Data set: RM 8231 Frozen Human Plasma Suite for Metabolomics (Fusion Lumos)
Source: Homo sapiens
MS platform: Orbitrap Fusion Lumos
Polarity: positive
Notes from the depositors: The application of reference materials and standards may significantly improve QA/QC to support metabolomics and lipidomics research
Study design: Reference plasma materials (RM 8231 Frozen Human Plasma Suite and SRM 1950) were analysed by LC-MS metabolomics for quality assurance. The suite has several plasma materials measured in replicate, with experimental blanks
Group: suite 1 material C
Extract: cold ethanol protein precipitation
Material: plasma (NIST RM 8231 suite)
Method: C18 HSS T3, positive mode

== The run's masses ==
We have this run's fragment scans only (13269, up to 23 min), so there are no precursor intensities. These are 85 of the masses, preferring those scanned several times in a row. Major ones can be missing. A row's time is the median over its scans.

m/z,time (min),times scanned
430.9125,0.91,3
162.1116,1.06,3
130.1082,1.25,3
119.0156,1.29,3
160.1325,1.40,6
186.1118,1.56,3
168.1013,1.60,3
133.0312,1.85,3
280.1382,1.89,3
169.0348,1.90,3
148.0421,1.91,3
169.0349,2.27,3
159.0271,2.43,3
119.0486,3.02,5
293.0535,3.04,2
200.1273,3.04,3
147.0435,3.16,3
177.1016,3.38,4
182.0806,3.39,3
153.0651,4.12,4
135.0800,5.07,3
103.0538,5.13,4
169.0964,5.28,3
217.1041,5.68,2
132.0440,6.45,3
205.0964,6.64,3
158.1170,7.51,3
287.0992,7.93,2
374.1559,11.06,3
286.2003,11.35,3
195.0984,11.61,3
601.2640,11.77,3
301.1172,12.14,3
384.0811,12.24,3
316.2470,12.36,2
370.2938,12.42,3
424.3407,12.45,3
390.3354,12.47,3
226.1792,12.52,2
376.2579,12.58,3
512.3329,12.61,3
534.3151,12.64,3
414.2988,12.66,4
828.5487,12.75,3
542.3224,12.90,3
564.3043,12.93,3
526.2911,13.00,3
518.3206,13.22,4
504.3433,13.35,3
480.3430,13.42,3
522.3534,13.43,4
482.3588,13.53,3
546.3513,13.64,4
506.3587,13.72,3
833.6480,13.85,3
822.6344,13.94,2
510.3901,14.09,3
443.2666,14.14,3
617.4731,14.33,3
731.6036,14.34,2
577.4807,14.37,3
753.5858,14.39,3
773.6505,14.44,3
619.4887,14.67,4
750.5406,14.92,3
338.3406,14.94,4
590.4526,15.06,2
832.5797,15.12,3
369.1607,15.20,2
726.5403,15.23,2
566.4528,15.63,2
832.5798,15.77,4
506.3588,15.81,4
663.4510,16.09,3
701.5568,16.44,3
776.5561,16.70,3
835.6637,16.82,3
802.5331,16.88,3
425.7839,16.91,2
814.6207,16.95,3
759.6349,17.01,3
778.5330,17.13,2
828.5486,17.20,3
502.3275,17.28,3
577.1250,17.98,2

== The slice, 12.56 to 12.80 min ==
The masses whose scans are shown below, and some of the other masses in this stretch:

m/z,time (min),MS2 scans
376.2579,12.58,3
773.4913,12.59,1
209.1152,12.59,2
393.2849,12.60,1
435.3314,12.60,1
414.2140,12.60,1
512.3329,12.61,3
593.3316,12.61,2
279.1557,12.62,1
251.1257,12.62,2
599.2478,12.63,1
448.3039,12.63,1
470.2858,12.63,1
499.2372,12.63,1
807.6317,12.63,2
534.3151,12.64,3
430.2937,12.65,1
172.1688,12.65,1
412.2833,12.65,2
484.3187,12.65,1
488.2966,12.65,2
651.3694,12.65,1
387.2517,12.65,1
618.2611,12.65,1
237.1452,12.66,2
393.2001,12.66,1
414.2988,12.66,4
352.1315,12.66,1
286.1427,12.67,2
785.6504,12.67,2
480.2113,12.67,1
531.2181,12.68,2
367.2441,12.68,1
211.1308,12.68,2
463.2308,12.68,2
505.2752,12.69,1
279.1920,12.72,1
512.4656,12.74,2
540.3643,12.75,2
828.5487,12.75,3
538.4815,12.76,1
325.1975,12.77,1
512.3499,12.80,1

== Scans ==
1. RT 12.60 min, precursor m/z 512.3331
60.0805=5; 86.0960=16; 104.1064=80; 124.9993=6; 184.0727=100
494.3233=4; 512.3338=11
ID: Tentatively the lipid LPC 16:0;O (C24H50NO8P, [M+H]+).

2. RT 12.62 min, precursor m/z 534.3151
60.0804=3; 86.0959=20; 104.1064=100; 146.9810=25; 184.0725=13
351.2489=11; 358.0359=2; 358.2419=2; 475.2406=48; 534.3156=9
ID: Elutes with scan 1, and together they fit one molecule, C24H50NO8P, as [M+H]+ there and [M+Na]+ here. Neutral losses: C3H9N to 475.2406. Tentatively the lipid LPC 16:0;O (C24H50NO8P, [M+Na]+).

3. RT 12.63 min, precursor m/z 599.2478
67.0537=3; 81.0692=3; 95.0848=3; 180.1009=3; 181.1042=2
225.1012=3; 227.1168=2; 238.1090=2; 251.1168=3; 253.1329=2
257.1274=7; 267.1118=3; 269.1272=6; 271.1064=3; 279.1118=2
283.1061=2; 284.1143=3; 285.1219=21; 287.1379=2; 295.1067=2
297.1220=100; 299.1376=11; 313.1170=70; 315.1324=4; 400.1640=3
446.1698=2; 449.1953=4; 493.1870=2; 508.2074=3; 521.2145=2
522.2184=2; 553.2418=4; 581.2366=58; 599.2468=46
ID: Likely formula C33H34N4O7 ([M+H]+, ion C33H35N4O7+).

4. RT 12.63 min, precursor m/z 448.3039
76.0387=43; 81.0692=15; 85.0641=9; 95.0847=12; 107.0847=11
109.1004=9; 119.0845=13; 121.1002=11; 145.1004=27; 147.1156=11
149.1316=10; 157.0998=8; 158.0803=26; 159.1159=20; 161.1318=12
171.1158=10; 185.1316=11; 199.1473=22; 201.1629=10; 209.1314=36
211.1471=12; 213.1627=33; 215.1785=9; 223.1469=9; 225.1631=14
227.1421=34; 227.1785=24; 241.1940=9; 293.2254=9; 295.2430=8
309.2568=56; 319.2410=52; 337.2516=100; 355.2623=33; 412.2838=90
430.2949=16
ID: [M+H-H2O]+ of C26H43NO6; best candidate, uncertain: glycocholic acid, CC(CCC(=O)NCC(=O)O)C1CCC2C3C(O)CC4CC(O)CCC4(C)C3CC(O)C12C. Likely class: Steroids and steroid derivatives.
Possible structures for C26H43NO6 [M+H-H2O]+ (probability): glycocholic acid, CC(CCC(=O)NCC(=O)O)C1CCC2C3C(O)CC4CC(O)CCC4(C)C3CC(O)C12C 0.60; CC(CCC(=O)NCC(=O)O)C1CCC2C3(O)CCC4CC(O)CCC4(C)C3CC(O)C12C 0.05; other 0.35

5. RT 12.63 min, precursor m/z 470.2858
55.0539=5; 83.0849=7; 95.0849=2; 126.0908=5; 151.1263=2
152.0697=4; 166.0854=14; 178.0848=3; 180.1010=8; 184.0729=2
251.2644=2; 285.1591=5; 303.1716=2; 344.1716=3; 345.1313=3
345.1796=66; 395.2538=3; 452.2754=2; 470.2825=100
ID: Composition C26H41NNaO5+; not identified further. Another ion of the same compound would help confirm this.

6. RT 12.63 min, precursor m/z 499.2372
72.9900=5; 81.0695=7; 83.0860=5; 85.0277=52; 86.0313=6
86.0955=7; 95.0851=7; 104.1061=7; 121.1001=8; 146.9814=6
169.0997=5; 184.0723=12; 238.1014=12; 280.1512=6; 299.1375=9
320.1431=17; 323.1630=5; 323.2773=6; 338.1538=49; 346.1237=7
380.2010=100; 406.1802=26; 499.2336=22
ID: Fragment formulas: 320.1431 C21H19FNO+, 238.1014 C16H13FN+, 85.0277 C4H5O2+. Composition C31H32FN2O3+; not identified further.

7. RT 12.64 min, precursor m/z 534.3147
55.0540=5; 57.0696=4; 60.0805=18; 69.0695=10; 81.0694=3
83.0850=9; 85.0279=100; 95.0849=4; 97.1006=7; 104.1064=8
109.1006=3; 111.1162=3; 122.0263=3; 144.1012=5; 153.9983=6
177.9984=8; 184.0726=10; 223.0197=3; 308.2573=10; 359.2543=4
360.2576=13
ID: Appears at about the same time as scan 1, and together they fit one molecule, C24H50NO8P, as [M+H]+ there and [M+Na]+ here. Tentatively the lipid LPC 16:0;O (C24H50NO8P, [M+Na]+). Another ion of the same compound would help confirm this.

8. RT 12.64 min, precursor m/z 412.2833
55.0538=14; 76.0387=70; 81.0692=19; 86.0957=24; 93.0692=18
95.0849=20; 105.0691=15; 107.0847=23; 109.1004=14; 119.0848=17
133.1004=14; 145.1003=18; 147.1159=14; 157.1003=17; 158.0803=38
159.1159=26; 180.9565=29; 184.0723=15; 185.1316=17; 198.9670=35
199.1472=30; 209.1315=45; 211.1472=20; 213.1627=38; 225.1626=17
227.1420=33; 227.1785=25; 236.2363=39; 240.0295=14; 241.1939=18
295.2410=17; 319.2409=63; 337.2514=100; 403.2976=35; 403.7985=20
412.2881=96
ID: Neutral losses: C2H5NO2 to 337.2514. Low-mass fragments fit 159.1159 C12H15+, 158.0803 C7H12NO3+, 107.0847 C8H11+, 86.0957 C5H12N+, 76.0387 C2H6NO2+.

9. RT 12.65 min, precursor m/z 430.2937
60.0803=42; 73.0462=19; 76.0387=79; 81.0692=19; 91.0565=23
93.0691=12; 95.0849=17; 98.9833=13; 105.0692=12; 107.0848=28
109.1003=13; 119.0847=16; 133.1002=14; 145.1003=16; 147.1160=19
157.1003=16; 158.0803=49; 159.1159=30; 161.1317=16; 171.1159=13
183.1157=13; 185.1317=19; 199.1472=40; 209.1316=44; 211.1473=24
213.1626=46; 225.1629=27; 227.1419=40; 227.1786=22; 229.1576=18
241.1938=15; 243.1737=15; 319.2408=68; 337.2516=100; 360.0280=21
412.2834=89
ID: Appears at about the same time as scan 4, and together they fit one molecule, C26H43NO6, as [M+H-H2O]+ there and [M+H-2H2O]+ here. That would make the ion C26H40NO4+.

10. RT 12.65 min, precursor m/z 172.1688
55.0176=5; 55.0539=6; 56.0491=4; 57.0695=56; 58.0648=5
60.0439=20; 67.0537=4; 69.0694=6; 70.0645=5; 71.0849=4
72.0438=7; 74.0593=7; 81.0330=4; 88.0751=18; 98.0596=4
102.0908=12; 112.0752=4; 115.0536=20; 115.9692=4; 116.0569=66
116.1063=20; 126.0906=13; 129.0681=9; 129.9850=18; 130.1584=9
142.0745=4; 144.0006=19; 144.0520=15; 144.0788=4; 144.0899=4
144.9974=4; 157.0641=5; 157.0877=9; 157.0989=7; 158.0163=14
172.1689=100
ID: Neutral losses: C2H2O to 130.1584, C4H8 to 116.1063. Assigned ions: 60.0439 C2H6NO+, 57.0695 C4H9+. Likely formula C10H21NO ([M+H]+, ion C10H22NO+).

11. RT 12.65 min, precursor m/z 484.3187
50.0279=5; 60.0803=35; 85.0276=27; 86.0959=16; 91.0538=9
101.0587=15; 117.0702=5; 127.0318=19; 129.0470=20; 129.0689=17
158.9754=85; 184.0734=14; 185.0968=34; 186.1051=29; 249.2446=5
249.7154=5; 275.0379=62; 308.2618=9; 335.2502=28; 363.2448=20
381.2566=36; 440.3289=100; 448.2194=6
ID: Low-mass fragments fit 129.0689 C10H9+, 101.0587 C5H9O2+, 86.0959 C5H12N+, 85.0276 C4H5O2+, 60.0803 C3H10N+. Often a marker: 85.0276 (the acylcarnitine marker); isomers are possible.

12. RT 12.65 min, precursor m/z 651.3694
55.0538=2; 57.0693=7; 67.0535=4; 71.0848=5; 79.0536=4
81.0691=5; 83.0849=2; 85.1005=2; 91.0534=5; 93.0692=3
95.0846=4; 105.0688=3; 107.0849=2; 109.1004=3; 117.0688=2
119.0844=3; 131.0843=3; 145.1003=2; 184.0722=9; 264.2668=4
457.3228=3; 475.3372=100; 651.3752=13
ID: Neutral losses: C6H8O6 to 475.3372. Best ion formula, uncertain: C33H56NaO11+. This scan alone may not settle the call.

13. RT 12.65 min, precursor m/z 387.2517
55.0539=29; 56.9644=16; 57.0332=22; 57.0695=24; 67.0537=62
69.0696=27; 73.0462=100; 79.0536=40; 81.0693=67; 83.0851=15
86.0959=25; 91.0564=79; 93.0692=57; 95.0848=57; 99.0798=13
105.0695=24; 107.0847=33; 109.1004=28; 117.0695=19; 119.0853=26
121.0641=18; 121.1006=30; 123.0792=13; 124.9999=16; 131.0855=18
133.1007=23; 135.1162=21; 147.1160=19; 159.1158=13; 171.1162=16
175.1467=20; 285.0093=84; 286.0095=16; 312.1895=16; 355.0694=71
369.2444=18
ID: Low-mass fragments fit 95.0848 C7H11+, 93.0692 C7H9+, 81.0693 C6H9+, 79.0536 C6H7+, 67.0537 C5H7+.

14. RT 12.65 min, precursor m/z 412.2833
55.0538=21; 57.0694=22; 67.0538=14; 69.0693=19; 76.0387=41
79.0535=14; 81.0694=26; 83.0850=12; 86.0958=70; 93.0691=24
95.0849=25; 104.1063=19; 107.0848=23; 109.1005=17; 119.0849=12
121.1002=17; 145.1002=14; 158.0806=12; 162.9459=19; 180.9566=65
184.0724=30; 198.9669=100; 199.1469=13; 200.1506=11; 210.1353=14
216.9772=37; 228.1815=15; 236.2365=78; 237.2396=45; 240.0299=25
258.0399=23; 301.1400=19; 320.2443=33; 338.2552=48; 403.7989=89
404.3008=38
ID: Low-mass fragments fit 95.0849 C7H11+, 93.0691 C7H9+, 86.0958 C5H12N+, 81.0694 C6H9+, 76.0387 C2H6NO2+.

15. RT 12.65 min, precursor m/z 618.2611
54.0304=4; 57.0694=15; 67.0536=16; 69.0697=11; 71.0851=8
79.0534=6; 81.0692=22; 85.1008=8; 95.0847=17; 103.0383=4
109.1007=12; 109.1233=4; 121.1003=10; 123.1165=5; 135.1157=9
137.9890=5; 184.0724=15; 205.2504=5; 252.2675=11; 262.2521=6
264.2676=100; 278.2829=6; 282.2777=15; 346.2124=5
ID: Best ion formula, uncertain: C33H37N4O8+. What was isolated is the M+1 isotope of that ion.

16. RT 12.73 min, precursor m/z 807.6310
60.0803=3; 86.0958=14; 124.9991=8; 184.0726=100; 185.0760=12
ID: Best ion formula, uncertain: C45H89N2NaO6P+. This scan alone may not settle the call.

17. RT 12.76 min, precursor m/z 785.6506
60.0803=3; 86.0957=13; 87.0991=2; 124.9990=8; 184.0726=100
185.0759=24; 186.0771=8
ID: [M+H]+ of SM 40:2;O2, C45H89N2O6P (rule-based lipid annotation). Only the total of carbons and double bonds is known.

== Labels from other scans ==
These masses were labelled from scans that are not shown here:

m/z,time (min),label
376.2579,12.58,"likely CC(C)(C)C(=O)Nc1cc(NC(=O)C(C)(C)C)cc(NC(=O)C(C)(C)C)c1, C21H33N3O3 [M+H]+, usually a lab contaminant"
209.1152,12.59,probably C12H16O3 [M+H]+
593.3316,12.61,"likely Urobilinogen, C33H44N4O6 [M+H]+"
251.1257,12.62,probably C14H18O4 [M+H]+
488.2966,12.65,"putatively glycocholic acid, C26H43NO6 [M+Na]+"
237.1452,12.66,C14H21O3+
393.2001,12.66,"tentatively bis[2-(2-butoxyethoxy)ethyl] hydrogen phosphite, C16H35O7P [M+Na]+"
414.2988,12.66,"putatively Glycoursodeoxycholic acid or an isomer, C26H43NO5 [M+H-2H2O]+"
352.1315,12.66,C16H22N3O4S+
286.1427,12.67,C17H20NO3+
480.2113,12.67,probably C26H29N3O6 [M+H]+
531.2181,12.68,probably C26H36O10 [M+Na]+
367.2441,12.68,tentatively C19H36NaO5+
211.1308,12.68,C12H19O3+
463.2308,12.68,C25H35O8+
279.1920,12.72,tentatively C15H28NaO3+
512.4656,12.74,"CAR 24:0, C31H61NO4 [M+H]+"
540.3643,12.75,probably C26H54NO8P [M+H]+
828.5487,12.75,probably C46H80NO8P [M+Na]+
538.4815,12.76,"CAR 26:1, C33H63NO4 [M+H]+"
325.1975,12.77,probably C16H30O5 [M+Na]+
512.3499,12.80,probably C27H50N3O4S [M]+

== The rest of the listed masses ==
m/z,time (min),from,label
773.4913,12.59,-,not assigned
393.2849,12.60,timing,"probably [M+NH4]+ of the molecule that gives 376.2579 (C21H33N3O3), usually a lab contaminant"
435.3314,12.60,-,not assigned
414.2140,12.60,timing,"probably [M+K]+ of the molecule that gives 376.2579 (C21H33N3O3), usually a lab contaminant"
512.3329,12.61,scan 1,"tentatively LPC 16:0;O, C24H50NO8P [M+H]+"
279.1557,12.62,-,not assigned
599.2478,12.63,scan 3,probably C33H34N4O7 [M+H]+
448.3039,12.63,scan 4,"tentatively glycocholic acid, C26H43NO6 [M+H-H2O]+"
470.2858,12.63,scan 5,probably C26H41NNaO5+
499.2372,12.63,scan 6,probably C31H32FN2O3+
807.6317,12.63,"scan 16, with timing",probably [M+Na]+ of the molecule that gives 785.6504 (SM 40:2;O2)
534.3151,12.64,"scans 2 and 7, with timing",probably [M+Na]+ of the molecule that gives 512.3329 (tentatively LPC 16:0;O)
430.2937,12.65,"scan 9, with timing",probably [M+H-2H2O]+ of the molecule that gives 448.3039 (tentatively glycocholic acid)
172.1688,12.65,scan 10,probably C10H21NO [M+H]+
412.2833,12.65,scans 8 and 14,not assigned
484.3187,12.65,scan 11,not assigned
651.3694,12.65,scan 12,tentatively C33H56NaO11+
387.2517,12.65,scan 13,not assigned
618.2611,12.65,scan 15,perhaps an isotope peak of C33H37N4O8+
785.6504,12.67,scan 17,"SM 40:2;O2, C45H89N2O6P [M+H]+"
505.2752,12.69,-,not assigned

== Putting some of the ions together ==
- At 12.58 min, 3 masses probably come from one molecule, likely CC(C)(C)C(=O)Nc1cc(NC(=O)C(C)(C)C)cc(NC(=O)C(C)(C)C)c1 (C21H33N3O3), usually a lab contaminant: 376.2579 [M+H]+, 393.2849 [M+NH4]+ and 414.2140 [M+K]+.
- At 12.61 min, 2 masses probably come from one molecule, tentatively LPC 16:0;O (C24H50NO8P): 512.3329 [M+H]+ and 534.3151 [M+Na]+.
- At 12.63 min, 2 masses probably come from one molecule, tentatively glycocholic acid (C26H43NO6): 448.3039 [M+H-H2O]+ and 430.2937 [M+H-2H2O]+.
- At 12.67 min, 2 masses probably come from one molecule, SM 40:2;O2 (C45H89N2O6P): 785.6504 [M+H]+ and 807.6317 [M+Na]+.